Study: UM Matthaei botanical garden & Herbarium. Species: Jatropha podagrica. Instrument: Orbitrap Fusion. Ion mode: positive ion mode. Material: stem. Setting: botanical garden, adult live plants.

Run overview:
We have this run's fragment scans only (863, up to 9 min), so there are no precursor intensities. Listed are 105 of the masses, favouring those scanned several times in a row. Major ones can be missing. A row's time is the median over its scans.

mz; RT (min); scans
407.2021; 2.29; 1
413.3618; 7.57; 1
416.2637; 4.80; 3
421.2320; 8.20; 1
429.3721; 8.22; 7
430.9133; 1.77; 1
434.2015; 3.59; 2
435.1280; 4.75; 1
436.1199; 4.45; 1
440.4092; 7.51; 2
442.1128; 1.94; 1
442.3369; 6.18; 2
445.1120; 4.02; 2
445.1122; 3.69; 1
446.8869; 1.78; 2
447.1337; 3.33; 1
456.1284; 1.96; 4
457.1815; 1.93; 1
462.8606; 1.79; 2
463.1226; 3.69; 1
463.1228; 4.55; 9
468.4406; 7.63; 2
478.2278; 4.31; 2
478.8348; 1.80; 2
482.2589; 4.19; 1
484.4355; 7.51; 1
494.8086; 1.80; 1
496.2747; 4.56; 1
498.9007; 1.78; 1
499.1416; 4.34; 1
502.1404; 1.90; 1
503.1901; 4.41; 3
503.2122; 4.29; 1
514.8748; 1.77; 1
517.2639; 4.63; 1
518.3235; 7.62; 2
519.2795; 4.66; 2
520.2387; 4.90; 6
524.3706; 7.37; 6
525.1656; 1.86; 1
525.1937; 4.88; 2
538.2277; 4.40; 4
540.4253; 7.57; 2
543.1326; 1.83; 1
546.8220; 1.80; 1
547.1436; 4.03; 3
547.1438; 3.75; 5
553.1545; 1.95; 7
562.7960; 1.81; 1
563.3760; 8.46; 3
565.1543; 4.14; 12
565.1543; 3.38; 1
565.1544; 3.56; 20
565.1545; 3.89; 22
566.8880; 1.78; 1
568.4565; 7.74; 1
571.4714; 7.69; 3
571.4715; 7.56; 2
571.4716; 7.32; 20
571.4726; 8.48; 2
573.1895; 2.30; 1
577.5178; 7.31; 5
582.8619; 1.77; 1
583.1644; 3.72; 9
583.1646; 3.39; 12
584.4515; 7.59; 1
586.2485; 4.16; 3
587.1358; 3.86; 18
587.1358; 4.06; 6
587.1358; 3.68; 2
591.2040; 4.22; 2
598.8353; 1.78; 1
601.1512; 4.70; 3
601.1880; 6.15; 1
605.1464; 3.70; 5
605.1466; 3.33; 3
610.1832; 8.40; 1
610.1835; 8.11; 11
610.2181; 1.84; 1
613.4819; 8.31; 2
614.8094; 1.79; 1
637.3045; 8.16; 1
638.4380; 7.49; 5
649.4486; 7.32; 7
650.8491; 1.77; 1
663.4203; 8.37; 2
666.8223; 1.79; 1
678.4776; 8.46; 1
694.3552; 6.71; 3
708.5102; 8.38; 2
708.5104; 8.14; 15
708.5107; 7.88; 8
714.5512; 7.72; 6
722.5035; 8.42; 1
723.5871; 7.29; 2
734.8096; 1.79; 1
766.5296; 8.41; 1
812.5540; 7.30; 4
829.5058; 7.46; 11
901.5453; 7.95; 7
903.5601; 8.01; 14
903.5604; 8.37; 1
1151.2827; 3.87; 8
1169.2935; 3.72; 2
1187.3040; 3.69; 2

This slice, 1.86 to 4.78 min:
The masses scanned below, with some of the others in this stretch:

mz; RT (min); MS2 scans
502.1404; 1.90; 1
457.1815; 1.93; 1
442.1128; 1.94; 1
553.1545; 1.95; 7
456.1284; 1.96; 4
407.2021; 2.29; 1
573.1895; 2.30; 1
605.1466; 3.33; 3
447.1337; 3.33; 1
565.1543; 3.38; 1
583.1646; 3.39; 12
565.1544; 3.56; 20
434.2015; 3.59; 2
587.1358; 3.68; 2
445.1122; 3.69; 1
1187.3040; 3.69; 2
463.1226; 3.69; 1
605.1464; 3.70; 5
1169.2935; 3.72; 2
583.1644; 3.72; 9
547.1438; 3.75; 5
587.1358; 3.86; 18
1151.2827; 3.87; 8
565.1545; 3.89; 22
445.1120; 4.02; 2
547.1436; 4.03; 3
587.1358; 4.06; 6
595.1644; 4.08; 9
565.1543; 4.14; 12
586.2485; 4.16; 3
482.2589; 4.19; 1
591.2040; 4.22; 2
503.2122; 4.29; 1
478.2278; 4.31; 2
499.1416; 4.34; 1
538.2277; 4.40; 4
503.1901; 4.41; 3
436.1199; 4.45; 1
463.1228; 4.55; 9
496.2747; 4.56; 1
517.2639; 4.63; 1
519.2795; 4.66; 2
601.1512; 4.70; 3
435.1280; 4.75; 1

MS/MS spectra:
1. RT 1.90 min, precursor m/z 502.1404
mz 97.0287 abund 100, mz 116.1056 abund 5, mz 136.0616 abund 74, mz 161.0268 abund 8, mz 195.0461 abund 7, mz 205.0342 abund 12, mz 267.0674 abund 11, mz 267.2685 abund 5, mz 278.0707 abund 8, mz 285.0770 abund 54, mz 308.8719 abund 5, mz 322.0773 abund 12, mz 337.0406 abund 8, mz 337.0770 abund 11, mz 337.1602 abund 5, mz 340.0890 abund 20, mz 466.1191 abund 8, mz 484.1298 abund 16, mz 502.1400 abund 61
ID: Formula only (level 4): C17H18F3N9O6, [M+H]+.
Assigned peaks:
  205.0342 C6H4F3N4O+
  322.0773 C11H7F3N9+
  340.0890 C11H9F3N9O+
  466.1191 C17H15F3N9O4+ (loss of 2 H2O)
  484.1298 C17H17F3N9O5+ (loss of H2O)
  502.1400 C17H19F3N9O6+ precursor

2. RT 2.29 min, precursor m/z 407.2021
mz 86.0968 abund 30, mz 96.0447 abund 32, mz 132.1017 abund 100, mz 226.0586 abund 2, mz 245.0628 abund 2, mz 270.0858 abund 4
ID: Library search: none. Tentative formulas, best first: C17H31N2O9+ 0.75. Assuming C17H31N2O9+: assigned product ions: 132.1017 C6H14NO2+, 96.0447 C5H6NO+, 86.0968 C5H12N+.

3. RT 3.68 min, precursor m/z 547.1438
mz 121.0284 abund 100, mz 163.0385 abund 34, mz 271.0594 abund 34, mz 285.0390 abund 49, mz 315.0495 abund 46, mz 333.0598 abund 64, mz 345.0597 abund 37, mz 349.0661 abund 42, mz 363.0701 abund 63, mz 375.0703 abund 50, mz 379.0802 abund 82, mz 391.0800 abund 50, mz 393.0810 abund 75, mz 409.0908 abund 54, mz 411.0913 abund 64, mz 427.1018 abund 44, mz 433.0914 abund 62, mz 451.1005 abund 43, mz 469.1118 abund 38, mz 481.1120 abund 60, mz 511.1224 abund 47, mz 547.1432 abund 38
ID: Tentatively Schaftoside, O=c1cc(-c2ccc(O)cc2)oc2c(C3OCC(O)C(O)C3O)c(O)c(C3OC(CO)C(O)C(O)C3O)c(O)c12 or a related isomer (C26H28O14, [M+H-H2O]+).
Candidates for C26H28O14 [M+H-H2O]+, with the chance of each:
  13% Schaftoside, O=c1cc(-c2ccc(O)cc2)oc2c(C3OCC(O)C(O)C3O)c(O)c(C3OC(CO)C(O)C(O)C3O)c(O)c12
  7% Isoschaftoside, O=c1cc(-c2ccc(O)cc2)oc2c(C3OC(CO)C(O)C(O)C3O)c(O)c(C3OCC(O)C(O)C3O)c(O)c12
  80% none of these
Assigned peaks:
  121.0284 C7H5O2+
  163.0385 C9H7O3+
  271.0594 C15H11O5+
  285.0390 C15H9O6+
  315.0495 C16H11O7+
  333.0598 C16H13O8+
  345.0597 C17H13O8+
  363.0701 C17H15O9+
  375.0703 C18H15O9+
  379.0802 C21H15O7+
  393.0810 C18H17O10+
  409.0908 C22H17O8+
  411.0913 C18H19O11+
  427.1018 C22H19O9+
  433.0914 C24H17O8+
  469.1118 C24H21O10+ (loss of C2H6O3)
  481.1120 C25H21O10+
  511.1224 C26H23O11+ (loss of 2 H2O)
  547.1432 C26H27O13+ precursor

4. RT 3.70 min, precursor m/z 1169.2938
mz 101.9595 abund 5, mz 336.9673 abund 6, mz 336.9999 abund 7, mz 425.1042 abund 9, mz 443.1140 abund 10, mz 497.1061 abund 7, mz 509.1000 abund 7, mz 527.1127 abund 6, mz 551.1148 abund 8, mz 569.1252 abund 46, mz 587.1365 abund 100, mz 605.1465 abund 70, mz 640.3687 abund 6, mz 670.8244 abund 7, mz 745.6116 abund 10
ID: Tentative composition C52H58NaO29+. Another ion of the same compound would help confirm this. Much of the strong signal is not assigned to this ion.

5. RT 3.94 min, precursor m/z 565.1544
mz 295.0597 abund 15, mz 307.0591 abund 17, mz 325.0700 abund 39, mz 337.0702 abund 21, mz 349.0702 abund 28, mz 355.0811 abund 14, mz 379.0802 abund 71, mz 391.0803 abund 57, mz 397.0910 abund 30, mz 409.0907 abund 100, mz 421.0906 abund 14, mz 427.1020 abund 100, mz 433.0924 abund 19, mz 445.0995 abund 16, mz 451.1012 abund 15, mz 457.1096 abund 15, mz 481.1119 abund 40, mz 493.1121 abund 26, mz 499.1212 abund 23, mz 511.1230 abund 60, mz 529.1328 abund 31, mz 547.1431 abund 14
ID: [M+H]+ of Isoschaftoside (C26H28O14); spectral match. O=c1cc(-c2ccc(O)cc2)oc2c(C3OC(CO)C(O)C(O)C3O)c(O)c(C3OCC(O)C(O)C3O)c(O)c12 Alternative with the same formula: Schaftoside (O=c1cc(-c2ccc(O)cc2)oc2c(C3OCC(O)C(O)C3O)c(O)c(C3OC(CO)C(O)C(O)C3O)c(O)c12). (Phenylpropanoids and polyketides > Flavonoids).
Assigned peaks:
  295.0597 C17H11O5+
  307.0591 C18H11O5+
  325.0700 C18H13O6+
  337.0702 C19H13O6+
  355.0811 C19H15O7+
  397.0910 C21H17O8+
  421.0906 C23H17O8+
  427.1020 C22H19O9+
  433.0924 C24H17O8+
  445.0995 C18H21O13+
  451.1012 C24H19O9+
  481.1119 C25H21O10+
  493.1121 C26H21O10+
  511.1230 C26H23O11+ (loss of 3 H2O)
  529.1328 C26H25O12+ (loss of 2 H2O)

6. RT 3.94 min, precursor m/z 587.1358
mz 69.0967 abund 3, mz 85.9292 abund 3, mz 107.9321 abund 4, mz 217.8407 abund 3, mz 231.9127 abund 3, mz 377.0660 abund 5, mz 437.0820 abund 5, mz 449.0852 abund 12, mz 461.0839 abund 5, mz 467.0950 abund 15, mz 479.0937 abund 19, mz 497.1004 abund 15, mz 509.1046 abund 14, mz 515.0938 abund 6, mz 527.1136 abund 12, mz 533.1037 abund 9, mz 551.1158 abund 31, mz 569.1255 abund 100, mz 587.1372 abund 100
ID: Appears at about the same time as scan 5, and together they fit one molecule, C26H28O14, as [M+H]+ there and [M+Na]+ here. Going by this scan only: Formula C26H28O14, ion [M+Na]+. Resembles Schaftoside (c1(O)ccc(-c2cc(=O)c3c(O)c(C4OC(CO)C(O)C(O)C4O)c(O)c(C4OCC(O)C(O)C4O)c3o2)cc1) but not peak for peak; possibly an isomer. Ambiguous: Isoschaftoside (O=c1cc(-c2ccc(O)cc2)oc2c(C3OC(CO)C(O)C(O)C3O)c(O)c(C3OCC(O)C(O)C3O)c(O)c12) fits too. Belongs to Flavonoids.
Assigned peaks:
  467.0950 C22H20NaO10+
  479.0937 C23H20NaO10+
  509.1046 C24H22NaO11+ (loss of C2H6O3)
  569.1255 C26H26NaO13+ (loss of H2O)
  587.1372 C26H28NaO14+ precursor

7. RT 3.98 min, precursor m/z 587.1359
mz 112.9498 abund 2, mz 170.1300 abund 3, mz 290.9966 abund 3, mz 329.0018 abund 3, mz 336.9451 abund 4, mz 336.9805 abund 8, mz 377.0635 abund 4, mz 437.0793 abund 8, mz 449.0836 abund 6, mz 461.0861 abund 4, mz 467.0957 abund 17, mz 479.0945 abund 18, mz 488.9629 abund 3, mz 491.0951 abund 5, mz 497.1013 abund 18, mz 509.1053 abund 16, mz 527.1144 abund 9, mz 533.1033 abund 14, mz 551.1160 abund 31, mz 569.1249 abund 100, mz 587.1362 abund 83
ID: Comes out with scan 5, and together they fit one molecule, C26H28O14, as [M+H]+ there and [M+Na]+ here. Without that clue: C26H28O14, [M+Na]+: Schaftoside or an isomer (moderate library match). O=c1cc(-c2ccc(O)cc2)oc2c(C3OCC(O)C(O)C3O)c(O)c(C3OC(CO)C(O)C(O)C3O)c(O)c12 The spectrum does not separate it from Isoschaftoside (O=c1cc(-c2ccc(O)cc2)oc2c(C3OC(CO)C(O)C(O)C3O)c(O)c(C3OCC(O)C(O)C3O)c(O)c12).
Assigned peaks:
  377.0635 C19H14NaO7+
  449.0836 C22H18NaO9+
  479.0945 C23H20NaO10+
  509.1053 C24H22NaO11+ (loss of C2H6O3)
  527.1144 C24H24NaO12+ (loss of C2H4O2)
  569.1249 C26H26NaO13+ (loss of H2O)
  587.1362 C26H28NaO14+ precursor

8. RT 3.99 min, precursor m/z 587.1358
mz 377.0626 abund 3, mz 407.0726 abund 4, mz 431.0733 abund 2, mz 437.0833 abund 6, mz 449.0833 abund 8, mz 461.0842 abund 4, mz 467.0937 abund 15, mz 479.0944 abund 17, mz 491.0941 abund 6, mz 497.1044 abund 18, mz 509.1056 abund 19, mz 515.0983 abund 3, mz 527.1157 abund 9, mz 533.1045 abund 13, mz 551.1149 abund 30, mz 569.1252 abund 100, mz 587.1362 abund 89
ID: Comes out with scan 5, and together they fit one molecule, C26H28O14, as [M+H]+ there and [M+Na]+ here. Without that clue: C26H28O14, [M+Na]+: Schaftoside or an isomer (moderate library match). O=c1cc(-c2ccc(O)cc2)oc2c(C3OCC(O)C(O)C3O)c(O)c(C3OC(CO)C(O)C(O)C3O)c(O)c12 Could also be Isoschaftoside (O=c1cc(-c2ccc(O)cc2)oc2c(C3OC(CO)C(O)C(O)C3O)c(O)c(C3OCC(O)C(O)C3O)c(O)c12). Class: Phenylpropanoids and polyketides / Flavonoids.
Assigned peaks:
  377.0626 C19H14NaO7+
  407.0726 C20H16NaO8+
  437.0833 C21H18NaO9+
  449.0833 C22H18NaO9+
  467.0937 C22H20NaO10+
  479.0944 C23H20NaO10+
  497.1044 C23H22NaO11+ (loss of C3H6O3)
  509.1056 C24H22NaO11+ (loss of C2H6O3)
  527.1157 C24H24NaO12+ (loss of C2H4O2)
  569.1252 C26H26NaO13+ (loss of H2O)
  587.1362 C26H28NaO14+ precursor

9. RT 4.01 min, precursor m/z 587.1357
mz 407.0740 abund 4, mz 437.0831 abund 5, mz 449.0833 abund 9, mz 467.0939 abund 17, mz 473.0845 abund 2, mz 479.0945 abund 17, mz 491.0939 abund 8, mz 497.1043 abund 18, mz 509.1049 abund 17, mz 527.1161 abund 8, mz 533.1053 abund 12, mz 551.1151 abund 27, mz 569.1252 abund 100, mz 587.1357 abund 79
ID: Tentative: Schaftoside (C26H28O14, [M+Na]+), C1(CO)OC(c2c(O)c(C3OCC(O)C(O)C3O)c3oc(-c4ccc(O)cc4)cc(=O)c3c2O)C(O)C(O)C1O, or a close isomer. Could also be Isoschaftoside (O=c1cc(-c2ccc(O)cc2)oc2c(C3OC(CO)C(O)C(O)C3O)c(O)c(C3OCC(O)C(O)C3O)c(O)c12).
Assigned peaks:
  407.0740 C20H16NaO8+
  437.0831 C21H18NaO9+
  449.0833 C22H18NaO9+
  467.0939 C22H20NaO10+
  479.0945 C23H20NaO10+
  497.1043 C23H22NaO11+ (loss of C3H6O3)
  509.1049 C24H22NaO11+ (loss of C2H6O3)
  527.1161 C24H24NaO12+ (loss of C2H4O2)
  569.1252 C26H26NaO13+ (loss of H2O)
  587.1357 C26H28NaO14+ precursor

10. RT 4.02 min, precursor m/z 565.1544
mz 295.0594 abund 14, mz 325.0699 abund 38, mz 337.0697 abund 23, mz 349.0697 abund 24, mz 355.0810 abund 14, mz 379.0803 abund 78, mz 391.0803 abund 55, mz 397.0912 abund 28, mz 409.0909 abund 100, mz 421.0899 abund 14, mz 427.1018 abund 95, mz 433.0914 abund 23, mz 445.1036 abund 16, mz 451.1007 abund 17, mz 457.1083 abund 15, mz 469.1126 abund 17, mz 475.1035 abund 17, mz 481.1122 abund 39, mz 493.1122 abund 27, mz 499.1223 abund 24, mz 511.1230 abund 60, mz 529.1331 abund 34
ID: Isoschaftoside, C26H28O14, [M+H]+, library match (level 2). SMILES c1(O)c(C2OCC(O)C(O)C2O)c(O)c2c(=O)cc(-c3ccc(O)cc3)oc2c1C1OC(CO)C(O)C(O)C1O. (Flavonoids).
Assigned peaks:
  295.0594 C17H11O5+
  325.0699 C18H13O6+
  337.0697 C19H13O6+
  355.0810 C19H15O7+
  397.0912 C21H17O8+
  427.1018 C22H19O9+
  433.0914 C24H17O8+
  469.1126 C24H21O10+
  475.1035 C26H19O9+
  481.1122 C25H21O10+
  493.1122 C26H21O10+
  499.1223 C25H23O11+
  511.1230 C26H23O11+ (loss of 3 H2O)
  529.1331 C26H25O12+ (loss of 2 H2O)

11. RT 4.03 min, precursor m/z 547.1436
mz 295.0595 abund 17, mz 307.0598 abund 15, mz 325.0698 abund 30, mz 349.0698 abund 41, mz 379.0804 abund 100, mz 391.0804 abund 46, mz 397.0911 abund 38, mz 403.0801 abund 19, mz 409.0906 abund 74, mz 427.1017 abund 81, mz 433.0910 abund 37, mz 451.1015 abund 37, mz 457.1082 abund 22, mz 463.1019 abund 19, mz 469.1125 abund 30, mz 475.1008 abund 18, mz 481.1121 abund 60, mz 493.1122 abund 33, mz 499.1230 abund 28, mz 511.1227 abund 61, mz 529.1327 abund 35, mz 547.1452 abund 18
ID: Ion formula C26H27O13+; adduct and structure open. Class: Flavonoids.
Assigned peaks:
  295.0595 C17H11O5+
  307.0598 C18H11O5+
  325.0698 C18H13O6+
  349.0698 C20H13O6+
  379.0804 C21H15O7+
  397.0911 C21H17O8+
  403.0801 C23H15O7+
  409.0906 C22H17O8+
  427.1017 C22H19O9+
  433.0910 C24H17O8+
  451.1015 C24H19O9+
  463.1019 C25H19O9+
  469.1125 C24H21O10+ (loss of C2H6O3)
  475.1008 C26H19O9+
  481.1121 C25H21O10+
  493.1122 C26H21O10+ (loss of 3 H2O)
  499.1230 C25H23O11+ (loss of CH4O2)
  511.1227 C26H23O11+ (loss of 2 H2O)
  529.1327 C26H25O12+ (loss of H2O)
  547.1452 C26H27O13+ precursor

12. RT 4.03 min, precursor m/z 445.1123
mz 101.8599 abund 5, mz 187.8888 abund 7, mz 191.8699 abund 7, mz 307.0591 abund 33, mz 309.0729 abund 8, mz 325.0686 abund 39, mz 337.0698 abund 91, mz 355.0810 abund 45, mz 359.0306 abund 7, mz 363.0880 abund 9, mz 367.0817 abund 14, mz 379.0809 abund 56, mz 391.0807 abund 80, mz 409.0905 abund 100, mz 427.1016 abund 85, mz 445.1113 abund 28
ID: Ion formula C22H21O10+; adduct and structure open.
Assigned peaks:
  307.0591 C18H11O5+
  337.0698 C19H13O6+
  355.0810 C19H15O7+ (loss of C3H6O3)
  363.0880 C21H15O6+
  367.0817 C20H15O7+ (loss of C2H6O3)
  379.0809 C21H15O7+
  391.0807 C22H15O7+ (loss of 3 H2O)
  409.0905 C22H17O8+ (loss of 2 H2O)
  427.1016 C22H19O9+ (loss of H2O)
  445.1113 C22H21O10+ precursor

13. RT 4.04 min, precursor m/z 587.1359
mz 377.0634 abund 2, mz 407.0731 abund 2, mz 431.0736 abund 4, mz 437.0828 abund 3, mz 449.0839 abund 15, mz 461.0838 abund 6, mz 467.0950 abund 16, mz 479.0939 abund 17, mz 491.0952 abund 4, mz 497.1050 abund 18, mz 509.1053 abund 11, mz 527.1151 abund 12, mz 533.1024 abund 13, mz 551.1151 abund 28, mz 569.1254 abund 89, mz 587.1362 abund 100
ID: Level 3: C26H28O14 | [M+Na]+ | Schaftoside or isomer | c1(=O)cc(-c2ccc(O)cc2)oc2c(C3OCC(O)C(O)C3O)c(O)c(C3OC(CO)C(O)C(O)C3O)c(O)c12 The spectrum does not separate it from Isoschaftoside (O=c1cc(-c2ccc(O)cc2)oc2c(C3OC(CO)C(O)C(O)C3O)c(O)c(C3OCC(O)C(O)C3O)c(O)c12).
Assigned peaks:
  377.0634 C19H14NaO7+
  407.0731 C20H16NaO8+
  437.0828 C21H18NaO9+
  449.0839 C22H18NaO9+
  467.0950 C22H20NaO10+
  479.0939 C23H20NaO10+
  497.1050 C23H22NaO11+ (loss of C3H6O3)
  509.1053 C24H22NaO11+ (loss of C2H6O3)
  527.1151 C24H24NaO12+ (loss of C2H4O2)
  569.1254 C26H26NaO13+ (loss of H2O)
  587.1362 C26H28NaO14+ precursor

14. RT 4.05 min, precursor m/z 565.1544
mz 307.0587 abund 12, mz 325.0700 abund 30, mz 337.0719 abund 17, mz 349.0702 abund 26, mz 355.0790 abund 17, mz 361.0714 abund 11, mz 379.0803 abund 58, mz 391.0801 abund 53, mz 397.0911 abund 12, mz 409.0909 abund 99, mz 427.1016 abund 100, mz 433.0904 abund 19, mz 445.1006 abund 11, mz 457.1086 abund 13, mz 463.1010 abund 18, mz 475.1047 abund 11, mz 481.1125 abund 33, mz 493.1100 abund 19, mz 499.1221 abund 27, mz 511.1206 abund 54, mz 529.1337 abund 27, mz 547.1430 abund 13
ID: Appears at about the same time as scan 9, and the two masses fit one molecule, C26H28O14, as [M+Na]+ there and [M+H]+ here. Going by this scan only: Isoschaftoside, C26H28O14, [M+H]+, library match (level 2). SMILES O=c1cc(-c2ccc(O)cc2)oc2c(C3OC(CO)C(O)C(O)C3O)c(O)c(C3OCC(O)C(O)C3O)c(O)c12 Could also be Schaftoside (O=c1cc(-c2ccc(O)cc2)oc2c(C3OCC(O)C(O)C3O)c(O)c(C3OC(CO)C(O)C(O)C3O)c(O)c12).
Assigned peaks:
  325.0700 C18H13O6+
  337.0719 C19H13O6+
  427.1016 C22H19O9+
  433.0904 C24H17O8+
  463.1010 C25H19O9+
  475.1047 C26H19O9+
  481.1125 C25H21O10+
  499.1221 C25H23O11+
  529.1337 C26H25O12+ (loss of 2 H2O)

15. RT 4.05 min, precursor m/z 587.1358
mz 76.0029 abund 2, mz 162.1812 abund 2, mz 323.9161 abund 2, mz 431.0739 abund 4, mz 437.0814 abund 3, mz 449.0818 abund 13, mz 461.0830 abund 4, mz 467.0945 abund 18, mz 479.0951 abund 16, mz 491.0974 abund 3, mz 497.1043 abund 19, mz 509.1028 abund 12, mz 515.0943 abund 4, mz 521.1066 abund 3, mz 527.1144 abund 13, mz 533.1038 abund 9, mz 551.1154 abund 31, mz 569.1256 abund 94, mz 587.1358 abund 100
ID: Comes out with scan 14, and the two masses fit one molecule, C26H28O14, as [M+H]+ there and [M+Na]+ here. Going by this scan only: Level 3: C26H28O14 | [M+Na]+ | Schaftoside or isomer | O1C(CO)C(O)C(O)C(O)C1c1c(O)c(C2OCC(O)C(O)C2O)c2oc(-c3ccc(O)cc3)cc(=O)c2c1O The spectrum does not separate it from Isoschaftoside (O=c1cc(-c2ccc(O)cc2)oc2c(C3OC(CO)C(O)C(O)C3O)c(O)c(C3OCC(O)C(O)C3O)c(O)c12). Class: Phenylpropanoids and polyketides > Flavonoids.
Assigned peaks:
  467.0945 C22H20NaO10+
  479.0951 C23H20NaO10+
  497.1043 C23H22NaO11+ (loss of C3H6O3)
  527.1144 C24H24NaO12+ (loss of C2H4O2)
  569.1256 C26H26NaO13+ (loss of H2O)
  587.1358 C26H28NaO14+ precursor

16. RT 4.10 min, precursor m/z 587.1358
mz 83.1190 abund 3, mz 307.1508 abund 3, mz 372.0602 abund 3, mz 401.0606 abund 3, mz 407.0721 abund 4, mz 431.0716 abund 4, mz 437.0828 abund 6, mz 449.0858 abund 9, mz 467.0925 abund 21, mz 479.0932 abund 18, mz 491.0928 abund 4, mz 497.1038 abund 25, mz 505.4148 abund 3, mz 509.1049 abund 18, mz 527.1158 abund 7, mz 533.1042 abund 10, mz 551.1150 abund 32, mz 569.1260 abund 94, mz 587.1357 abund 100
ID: Elutes with scan 14, and the two masses fit one molecule, C26H28O14, as [M+H]+ there and [M+Na]+ here. From this scan alone: [M+Na]+ of C26H28O14. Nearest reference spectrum Schaftoside, O=c1cc(-c2ccc(O)cc2)oc2c(C3OCC(O)C(O)C3O)c(O)c(C3OC(CO)C(O)C(O)C3O)c(O)c12; the fit is partial, so an isomer is as likely. Could also be Isoschaftoside (O=c1cc(-c2ccc(O)cc2)oc2c(C3OC(CO)C(O)C(O)C3O)c(O)c(C3OCC(O)C(O)C3O)c(O)c12). Class: Phenylpropanoids and polyketides / Flavonoids.
Assigned peaks:
  497.1038 C23H22NaO11+ (loss of C3H6O3)
  509.1049 C24H22NaO11+ (loss of C2H6O3)
  527.1158 C24H24NaO12+ (loss of C2H4O2)
  569.1260 C26H26NaO13+ (loss of H2O)
  587.1357 C26H28NaO14+ precursor

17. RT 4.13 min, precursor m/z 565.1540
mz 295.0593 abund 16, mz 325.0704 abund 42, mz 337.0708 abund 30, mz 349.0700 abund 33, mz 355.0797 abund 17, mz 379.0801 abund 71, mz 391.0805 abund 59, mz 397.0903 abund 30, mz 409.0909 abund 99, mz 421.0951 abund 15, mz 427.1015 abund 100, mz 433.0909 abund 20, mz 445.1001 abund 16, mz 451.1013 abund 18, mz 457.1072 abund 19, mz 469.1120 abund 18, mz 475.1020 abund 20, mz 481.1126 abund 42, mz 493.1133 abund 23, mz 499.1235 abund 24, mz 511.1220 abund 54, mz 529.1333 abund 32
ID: Appears at about the same time as scan 9, and the two masses fit one molecule, C26H28O14, as [M+Na]+ there and [M+H]+ here. Without that clue: C26H28O14, seen as [M+H]+. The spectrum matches Isoschaftoside, O=c1cc(-c2ccc(O)cc2)oc2c(C3OC(CO)C(O)C(O)C3O)c(O)c(C3OCC(O)C(O)C3O)c(O)c12 (MSI level 2). Ambiguous: Schaftoside (O=c1cc(-c2ccc(O)cc2)oc2c(C3OCC(O)C(O)C3O)c(O)c(C3OC(CO)C(O)C(O)C3O)c(O)c12) fits too.
Assigned peaks:
  295.0593 C17H11O5+
  325.0704 C18H13O6+
  337.0708 C19H13O6+
  427.1015 C22H19O9+
  433.0909 C24H17O8+
  445.1001 C18H21O13+
  451.1013 C24H19O9+
  469.1120 C24H21O10+
  475.1020 C26H19O9+
  481.1126 C25H21O10+
  493.1133 C26H21O10+
  499.1235 C25H23O11+
  511.1220 C26H23O11+ (loss of 3 H2O)
  529.1333 C26H25O12+ (loss of 2 H2O)

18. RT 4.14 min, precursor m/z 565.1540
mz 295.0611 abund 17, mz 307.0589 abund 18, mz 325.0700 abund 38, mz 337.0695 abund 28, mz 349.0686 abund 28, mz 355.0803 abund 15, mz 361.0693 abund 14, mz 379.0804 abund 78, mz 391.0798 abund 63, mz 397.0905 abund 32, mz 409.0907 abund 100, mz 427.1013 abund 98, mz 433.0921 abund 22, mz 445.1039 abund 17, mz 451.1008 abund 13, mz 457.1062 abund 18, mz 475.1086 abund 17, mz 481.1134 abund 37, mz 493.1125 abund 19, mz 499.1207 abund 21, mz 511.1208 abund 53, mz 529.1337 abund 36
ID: Comes out with scan 9, and the two masses fit one molecule, C26H28O14, as [M+Na]+ there and [M+H]+ here. Going by this scan only: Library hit: Isoschaftoside; C26H28O14; [M+H]+; Oc1c(C2OCC(O)C(O)C2O)c(O)c(C2OC(CO)C(O)C(O)C2O)c2oc(-c3ccc(O)cc3)cc(=O)c12. Could also be Schaftoside (O=c1cc(-c2ccc(O)cc2)oc2c(C3OCC(O)C(O)C3O)c(O)c(C3OC(CO)C(O)C(O)C3O)c(O)c12). Class: Phenylpropanoids and polyketides > Flavonoids.
Assigned peaks:
  295.0611 C17H11O5+
  325.0700 C18H13O6+
  337.0695 C19H13O6+
  355.0803 C19H15O7+
  397.0905 C21H17O8+
  427.1013 C22H19O9+
  433.0921 C24H17O8+
  475.1086 C19H23O14+ (loss of C7H6)
  481.1134 C25H21O10+
  493.1125 C26H21O10+
  529.1337 C26H25O12+ (loss of 2 H2O)

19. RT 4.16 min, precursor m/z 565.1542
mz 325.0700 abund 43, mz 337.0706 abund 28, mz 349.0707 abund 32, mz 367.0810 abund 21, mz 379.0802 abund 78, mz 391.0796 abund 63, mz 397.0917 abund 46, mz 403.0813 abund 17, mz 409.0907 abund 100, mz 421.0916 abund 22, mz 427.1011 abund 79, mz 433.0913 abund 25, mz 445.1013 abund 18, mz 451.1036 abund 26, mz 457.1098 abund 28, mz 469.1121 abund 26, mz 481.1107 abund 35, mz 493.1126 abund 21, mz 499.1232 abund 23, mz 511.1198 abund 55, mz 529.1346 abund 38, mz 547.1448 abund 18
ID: Elutes with scan 9, and the two masses fit one molecule, C26H28O14, as [M+Na]+ there and [M+H]+ here. Going by this scan only: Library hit: Isoschaftoside; C26H28O14; [M+H]+; O=c1cc(-c2ccc(O)cc2)oc2c(C3OC(CO)C(O)C(O)C3O)c(O)c(C3OCC(O)C(O)C3O)c(O)c12. Alternative with the same formula: Schaftoside (O=c1cc(-c2ccc(O)cc2)oc2c(C3OCC(O)C(O)C3O)c(O)c(C3OC(CO)C(O)C(O)C3O)c(O)c12).
Assigned peaks:
  325.0700 C18H13O6+
  337.0706 C19H13O6+
  367.0810 C20H15O7+
  397.0917 C21H17O8+
  403.0813 C23H15O7+
  421.0916 C23H17O8+
  427.1011 C22H19O9+
  433.0913 C24H17O8+
  451.1036 C24H19O9+
  469.1121 C24H21O10+
  493.1126 C26H21O10+
  499.1232 C25H23O11+
  529.1346 C26H25O12+ (loss of 2 H2O)

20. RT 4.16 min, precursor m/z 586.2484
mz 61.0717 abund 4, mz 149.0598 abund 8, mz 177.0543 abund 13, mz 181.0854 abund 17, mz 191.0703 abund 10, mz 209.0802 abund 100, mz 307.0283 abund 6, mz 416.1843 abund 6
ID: Ion C27H40NO13+, likely [M+NH4]+ of C27H36O13; structure open.
Candidates for C27H36O13 [M+NH4]+, with the chance of each:
  13% Citrusin B, COc1cc(C(O)C(CO)Oc2c(OC)cc(C=CCO)cc2OC)ccc1OC1OC(CO)C(O)C(O)C1O
  6% Guaiacylglycerol beta-sinapyl ether 7-O-glucoside, COc1cc(C(OC2OC(CO)C(O)C(O)C2O)C(CO)Oc2c(OC)cc(C=CCO)cc2OC)ccc1O
  81% none of these
Assigned peaks:
  149.0598 C9H9O2+
  177.0543 C10H9O3+
  181.0854 C10H13O3+
  191.0703 C11H11O3+
  209.0802 C11H13O4+

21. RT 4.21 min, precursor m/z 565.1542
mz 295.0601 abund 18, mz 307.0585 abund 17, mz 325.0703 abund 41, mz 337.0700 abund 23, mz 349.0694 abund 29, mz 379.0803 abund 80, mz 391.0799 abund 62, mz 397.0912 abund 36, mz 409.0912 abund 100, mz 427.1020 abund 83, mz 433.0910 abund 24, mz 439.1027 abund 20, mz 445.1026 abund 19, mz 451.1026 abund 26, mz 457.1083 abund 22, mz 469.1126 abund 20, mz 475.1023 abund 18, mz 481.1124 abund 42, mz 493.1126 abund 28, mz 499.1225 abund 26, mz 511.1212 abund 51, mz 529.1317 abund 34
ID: Appears at about the same time as scan 9, and together they fit one molecule, C26H28O14, as [M+Na]+ there and [M+H]+ here. Going by this scan only: C26H28O14, seen as [M+H]+. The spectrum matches Isoschaftoside, O=c1cc(-c2ccc(O)cc2)oc2c(C3OC(CO)C(O)C(O)C3O)c(O)c(C3OCC(O)C(O)C3O)c(O)c12 (MSI level 2). The isomer Schaftoside (O=c1cc(-c2ccc(O)cc2)oc2c(C3OCC(O)C(O)C3O)c(O)c(C3OC(CO)C(O)C(O)C3O)c(O)c12) fits about as well. Class: Phenylpropanoids and polyketides / Flavonoids.
Assigned peaks:
  295.0601 C17H11O5+
  325.0703 C18H13O6+
  337.0700 C19H13O6+
  397.0912 C21H17O8+
  427.1020 C22H19O9+
  433.0910 C24H17O8+
  439.1027 C23H19O9+
  451.1026 C24H19O9+
  469.1126 C24H21O10+
  475.1023 C26H19O9+
  481.1124 C25H21O10+
  493.1126 C26H21O10+
  499.1225 C25H23O11+

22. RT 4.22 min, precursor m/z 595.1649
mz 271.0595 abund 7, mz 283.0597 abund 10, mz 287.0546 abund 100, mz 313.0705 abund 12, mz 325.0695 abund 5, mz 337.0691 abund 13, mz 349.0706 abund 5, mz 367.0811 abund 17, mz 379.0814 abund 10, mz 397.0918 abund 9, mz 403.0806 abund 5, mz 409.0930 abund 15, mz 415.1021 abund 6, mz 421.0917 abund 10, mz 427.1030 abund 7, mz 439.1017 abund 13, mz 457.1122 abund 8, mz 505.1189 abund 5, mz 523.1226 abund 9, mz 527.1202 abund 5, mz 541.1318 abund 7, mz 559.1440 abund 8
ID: Ion formula C27H31O15+; adduct and structure open.
Assigned peaks:
  271.0595 C15H11O5+
  283.0597 C16H11O5+
  287.0546 C15H11O6+
  313.0705 C17H13O6+
  367.0811 C20H15O7+
  397.0918 C21H17O8+
  415.1021 C21H19O9+
  427.1030 C22H19O9+
  457.1122 C23H21O10+
  505.1189 C20H25O15+ (loss of C7H6)
  523.1226 C27H23O11+
  527.1202 C26H23O12+
  559.1440 C27H27O13+ (loss of 2 H2O)

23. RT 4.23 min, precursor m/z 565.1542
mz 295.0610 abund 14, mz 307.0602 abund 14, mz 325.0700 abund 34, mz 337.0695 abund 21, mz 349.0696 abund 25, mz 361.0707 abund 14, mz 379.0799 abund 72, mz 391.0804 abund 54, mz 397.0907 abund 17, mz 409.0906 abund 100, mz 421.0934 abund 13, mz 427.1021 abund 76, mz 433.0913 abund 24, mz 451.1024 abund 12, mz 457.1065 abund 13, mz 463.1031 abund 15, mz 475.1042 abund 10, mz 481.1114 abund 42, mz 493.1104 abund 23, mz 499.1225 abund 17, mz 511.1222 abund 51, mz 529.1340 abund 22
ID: This mass peaks at the same time as that of scan 9, and together they fit one molecule, C26H28O14, as [M+Na]+ there and [M+H]+ here. From this scan alone: Isoschaftoside, C26H28O14, [M+H]+, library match (level 2). SMILES O=c1cc(-c2ccc(O)cc2)oc2c(C3OC(CO)C(O)C(O)C3O)c(O)c(C3OCC(O)C(O)C3O)c(O)c12 Could also be Schaftoside (O=c1cc(-c2ccc(O)cc2)oc2c(C3OCC(O)C(O)C3O)c(O)c(C3OC(CO)C(O)C(O)C3O)c(O)c12).
Assigned peaks:
  295.0610 C17H11O5+
  307.0602 C18H11O5+
  325.0700 C18H13O6+
  397.0907 C21H17O8+
  421.0934 C23H17O8+
  427.1021 C22H19O9+
  433.0913 C24H17O8+
  451.1024 C24H19O9+
  463.1031 C25H19O9+
  475.1042 C26H19O9+
  481.1114 C25H21O10+
  499.1225 C25H23O11+
  511.1222 C26H23O11+ (loss of 3 H2O)
  529.1340 C26H25O12+ (loss of 2 H2O)

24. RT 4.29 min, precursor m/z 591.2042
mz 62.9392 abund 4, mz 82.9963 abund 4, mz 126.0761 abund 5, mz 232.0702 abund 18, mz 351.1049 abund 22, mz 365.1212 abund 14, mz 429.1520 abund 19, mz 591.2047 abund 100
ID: Appears at about the same time as scan 20, and the two masses fit one molecule, C27H36O13, as [M+NH4]+ there and [M+Na]+ here. Tentatively Citrusin B, COc1cc(C(O)C(CO)Oc2c(OC)cc(C=CCO)cc2OC)ccc1OC1OC(CO)C(O)C(O)C1O or a related isomer (C27H36O13, [M+Na]+).
Assigned peaks:
  232.0702 C11H13NaO4+•
  351.1049 C15H20NaO8+
  365.1212 C16H22NaO8+
  429.1520 C21H26NaO8+
  591.2047 C27H36NaO13+ precursor

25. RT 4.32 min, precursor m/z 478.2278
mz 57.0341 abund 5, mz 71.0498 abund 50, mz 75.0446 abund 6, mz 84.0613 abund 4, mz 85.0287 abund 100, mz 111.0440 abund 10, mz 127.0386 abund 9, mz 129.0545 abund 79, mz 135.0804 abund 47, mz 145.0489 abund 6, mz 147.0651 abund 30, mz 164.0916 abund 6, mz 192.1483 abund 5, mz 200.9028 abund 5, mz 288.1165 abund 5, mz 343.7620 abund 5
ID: Ion C21H36NO11+, likely [M+NH4]+ of C21H32O11; structure open. Class: Organooxygen compounds.
Assigned peaks:
  57.0341 C3H5O+
  71.0498 C4H7O+
  75.0446 C3H7O2+
  85.0287 C4H5O2+
  111.0440 C6H7O2+
  127.0386 C6H7O3+
  129.0545 C6H9O3+
  135.0804 C9H11O+
  145.0489 C6H9O4+
  147.0651 C6H11O4+
  164.0916 C6H14NO4+

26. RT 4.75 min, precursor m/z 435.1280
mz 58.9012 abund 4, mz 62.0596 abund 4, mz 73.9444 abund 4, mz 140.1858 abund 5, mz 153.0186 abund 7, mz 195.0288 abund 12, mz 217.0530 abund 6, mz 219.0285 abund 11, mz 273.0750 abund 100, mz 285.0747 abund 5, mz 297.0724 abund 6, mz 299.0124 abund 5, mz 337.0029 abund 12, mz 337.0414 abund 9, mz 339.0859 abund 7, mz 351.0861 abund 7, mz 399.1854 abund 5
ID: Tentatively naringenin-7-O-glucoside, O=C1CC(c2ccc(O)cc2)Oc2cc(OC3OC(CO)C(O)C(O)C3O)cc(O)c21 or a related isomer (C21H22O10, [M+H]+).
Candidates for C21H22O10 [M+H]+, with the chance of each:
  14% naringenin-7-O-glucoside, O=C1CC(c2ccc(O)cc2)Oc2cc(OC3OC(CO)C(O)C(O)C3O)cc(O)c21
  4% Isosalipurposide, O=C(C=Cc1ccc(O)cc1)c1c(O)cc(O)cc1OC1OC(CO)C(O)C(O)C1O
  3% Choerospondin, O=C1CC(c2ccc(OC3OC(CO)C(O)C(O)C3O)cc2)Oc2cc(O)cc(O)c21
  79% none of these
Assigned peaks:
  153.0186 C7H5O4+
  195.0288 C9H7O5+
  219.0285 C11H7O5+
  273.0750 C15H13O5+
  339.0859 C19H15O6+
  351.0861 C20H15O6+

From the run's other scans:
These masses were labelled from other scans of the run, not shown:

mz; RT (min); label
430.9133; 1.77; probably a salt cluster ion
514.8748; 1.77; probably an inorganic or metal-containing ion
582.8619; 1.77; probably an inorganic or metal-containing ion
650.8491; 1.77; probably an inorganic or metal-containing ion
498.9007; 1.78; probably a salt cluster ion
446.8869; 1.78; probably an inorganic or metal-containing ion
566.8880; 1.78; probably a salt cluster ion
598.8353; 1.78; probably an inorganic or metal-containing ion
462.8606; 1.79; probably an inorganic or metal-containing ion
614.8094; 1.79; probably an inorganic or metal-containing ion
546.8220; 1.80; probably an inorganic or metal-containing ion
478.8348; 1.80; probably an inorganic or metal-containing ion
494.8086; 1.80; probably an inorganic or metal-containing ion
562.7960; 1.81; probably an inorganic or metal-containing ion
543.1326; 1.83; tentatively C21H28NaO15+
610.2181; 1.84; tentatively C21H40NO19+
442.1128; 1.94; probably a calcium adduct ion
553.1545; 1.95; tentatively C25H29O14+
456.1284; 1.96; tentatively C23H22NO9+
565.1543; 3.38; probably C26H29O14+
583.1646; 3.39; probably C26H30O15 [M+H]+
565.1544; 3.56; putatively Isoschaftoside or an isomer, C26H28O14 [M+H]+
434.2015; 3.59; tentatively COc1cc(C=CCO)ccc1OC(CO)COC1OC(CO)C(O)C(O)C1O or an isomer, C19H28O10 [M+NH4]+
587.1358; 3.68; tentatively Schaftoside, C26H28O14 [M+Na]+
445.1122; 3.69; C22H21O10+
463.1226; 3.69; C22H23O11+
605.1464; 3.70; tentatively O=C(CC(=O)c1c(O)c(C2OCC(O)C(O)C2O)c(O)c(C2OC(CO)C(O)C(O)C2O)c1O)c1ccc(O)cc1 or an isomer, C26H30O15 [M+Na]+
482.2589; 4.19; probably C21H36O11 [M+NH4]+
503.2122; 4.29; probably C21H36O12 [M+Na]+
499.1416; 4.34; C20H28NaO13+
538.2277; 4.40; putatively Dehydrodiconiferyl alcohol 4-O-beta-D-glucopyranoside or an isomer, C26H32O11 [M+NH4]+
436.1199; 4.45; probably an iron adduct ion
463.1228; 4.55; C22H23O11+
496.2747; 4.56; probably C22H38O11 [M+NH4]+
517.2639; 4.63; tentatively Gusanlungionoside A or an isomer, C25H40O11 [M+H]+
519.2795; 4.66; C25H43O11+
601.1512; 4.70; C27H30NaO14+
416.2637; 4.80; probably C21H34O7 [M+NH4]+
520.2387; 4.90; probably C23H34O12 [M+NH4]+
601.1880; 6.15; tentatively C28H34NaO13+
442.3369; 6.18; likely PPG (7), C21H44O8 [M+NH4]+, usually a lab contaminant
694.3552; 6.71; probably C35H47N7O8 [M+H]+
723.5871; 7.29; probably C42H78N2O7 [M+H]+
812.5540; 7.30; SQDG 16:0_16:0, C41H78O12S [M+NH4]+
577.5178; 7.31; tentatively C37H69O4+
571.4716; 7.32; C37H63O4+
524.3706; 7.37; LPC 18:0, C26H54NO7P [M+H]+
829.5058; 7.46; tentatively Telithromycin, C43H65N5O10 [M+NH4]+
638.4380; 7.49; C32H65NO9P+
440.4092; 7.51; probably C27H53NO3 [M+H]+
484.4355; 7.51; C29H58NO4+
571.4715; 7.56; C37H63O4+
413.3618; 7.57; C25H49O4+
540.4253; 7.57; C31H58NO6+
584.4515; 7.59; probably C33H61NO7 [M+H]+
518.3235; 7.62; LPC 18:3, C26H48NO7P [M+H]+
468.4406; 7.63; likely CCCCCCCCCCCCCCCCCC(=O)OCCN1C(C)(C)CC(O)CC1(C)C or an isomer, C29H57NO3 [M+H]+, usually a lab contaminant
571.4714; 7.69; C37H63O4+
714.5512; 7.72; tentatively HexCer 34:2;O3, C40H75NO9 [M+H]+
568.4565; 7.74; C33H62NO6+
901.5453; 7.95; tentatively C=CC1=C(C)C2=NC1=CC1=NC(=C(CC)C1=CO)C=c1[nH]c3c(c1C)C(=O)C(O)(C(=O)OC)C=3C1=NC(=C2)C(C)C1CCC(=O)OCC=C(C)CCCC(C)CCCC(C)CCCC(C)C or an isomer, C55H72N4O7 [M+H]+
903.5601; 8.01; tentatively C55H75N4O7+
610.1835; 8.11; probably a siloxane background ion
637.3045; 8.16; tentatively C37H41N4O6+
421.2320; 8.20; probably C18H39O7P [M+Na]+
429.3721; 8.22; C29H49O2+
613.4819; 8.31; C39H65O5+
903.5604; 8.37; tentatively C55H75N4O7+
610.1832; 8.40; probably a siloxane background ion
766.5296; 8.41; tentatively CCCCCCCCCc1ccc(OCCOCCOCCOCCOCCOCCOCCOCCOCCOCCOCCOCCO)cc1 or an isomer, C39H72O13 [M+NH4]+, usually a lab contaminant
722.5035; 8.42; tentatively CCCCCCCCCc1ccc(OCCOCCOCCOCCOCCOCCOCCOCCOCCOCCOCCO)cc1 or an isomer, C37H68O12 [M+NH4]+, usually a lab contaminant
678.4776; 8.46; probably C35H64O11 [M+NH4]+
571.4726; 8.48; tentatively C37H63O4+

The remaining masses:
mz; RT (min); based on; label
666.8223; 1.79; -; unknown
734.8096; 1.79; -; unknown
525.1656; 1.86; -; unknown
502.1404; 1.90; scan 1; probably C17H18F3N9O6 [M+H]+
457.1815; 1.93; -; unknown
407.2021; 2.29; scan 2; unknown
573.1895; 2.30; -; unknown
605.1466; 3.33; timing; probably [M+Na]+ of the molecule that gives 583.1646 (C26H30O15)
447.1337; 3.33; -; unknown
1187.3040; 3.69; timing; probably [2M+Na]+ of the molecule that gives 605.1464 (C26H30O15)
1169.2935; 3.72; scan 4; tentatively C52H58NaO29+ (the spectrum may be mixed)
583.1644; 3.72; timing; probably [M+H]+ of the molecule that gives 605.1464 (C26H30O15)
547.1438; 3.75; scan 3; tentatively Schaftoside or an isomer, C26H28O14 [M+H-H2O]+
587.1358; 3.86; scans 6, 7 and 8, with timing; tentatively Schaftoside or an isomer, C26H28O14 [M+Na]+, though it may just be [M+Na]+ of the molecule that gives 565.1545 (putatively Isoschaftoside or an isomer)
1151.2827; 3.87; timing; probably [2M+Na]+ of the molecule that gives 565.1545 (putatively Isoschaftoside or an isomer)
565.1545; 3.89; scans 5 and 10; putatively Isoschaftoside or an isomer, C26H28O14 [M+H]+
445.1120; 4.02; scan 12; C22H21O10+
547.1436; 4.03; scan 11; C26H27O13+
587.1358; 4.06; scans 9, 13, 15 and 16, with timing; tentatively Schaftoside or an isomer, C26H28O14 [M+Na]+, though it may just be [M+Na]+ of the molecule that gives 565.1543 (putatively Isoschaftoside or an isomer)
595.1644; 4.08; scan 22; C27H31O15+
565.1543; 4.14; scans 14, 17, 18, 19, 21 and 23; putatively Isoschaftoside or an isomer, C26H28O14 [M+H]+
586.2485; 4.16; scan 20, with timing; probably [M+NH4]+ of the molecule that gives 591.2040 (tentatively Citrusin B or an isomer)
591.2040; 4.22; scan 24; tentatively Citrusin B or an isomer, C27H36O13 [M+Na]+
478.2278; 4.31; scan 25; probably C21H32O11 [M+NH4]+
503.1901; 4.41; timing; probably [M+H-H2O]+ of the molecule that gives 538.2277 (C26H32O11)
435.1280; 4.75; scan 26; tentatively naringenin-7-O-glucoside or an isomer, C21H22O10 [M+H]+
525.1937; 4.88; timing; probably [M+Na]+ of the molecule that gives 520.2387 (C23H34O12)
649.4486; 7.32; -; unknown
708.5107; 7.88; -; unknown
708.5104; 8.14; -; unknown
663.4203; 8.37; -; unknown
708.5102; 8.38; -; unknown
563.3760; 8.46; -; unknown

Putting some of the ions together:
- At 3.39 min, 2 masses probably come from one molecule, C26H30O15: 583.1646 [M+H]+ and 605.1466 [M+Na]+.
- At 3.70 min, 3 masses probably come from one molecule, tentatively O=C(CC(=O)c1c(O)c(C2OCC(O)C(O)C2O)c(O)c(C2OC(CO)C(O)C(O)C2O)c1O)c1ccc(O)cc1 or an isomer (C26H30O15): 605.1464 [M+Na]+, 583.1644 [M+H]+ and 1187.3040 [2M+Na]+.
- At 3.89 min, 2 masses probably come from one molecule, putatively Isoschaftoside or an isomer (C26H28O14): 565.1545 [M+H]+ and 1151.2827 [2M+Na]+.
- At 4.22 min, 2 masses probably come from one molecule, tentatively Citrusin B or an isomer (C27H36O13): 591.2040 [M+Na]+ and 586.2485 [M+NH4]+.
- At 4.40 min, 2 masses probably come from one molecule, putatively Dehydrodiconiferyl alcohol 4-O-beta-D-glucopyranoside or an isomer (C26H32O11): 538.2277 [M+NH4]+ and 503.1901 [M+H-H2O]+.
- At 4.90 min, 2 masses probably come from one molecule, C23H34O12: 520.2387 [M+NH4]+ and 525.1937 [M+Na]+.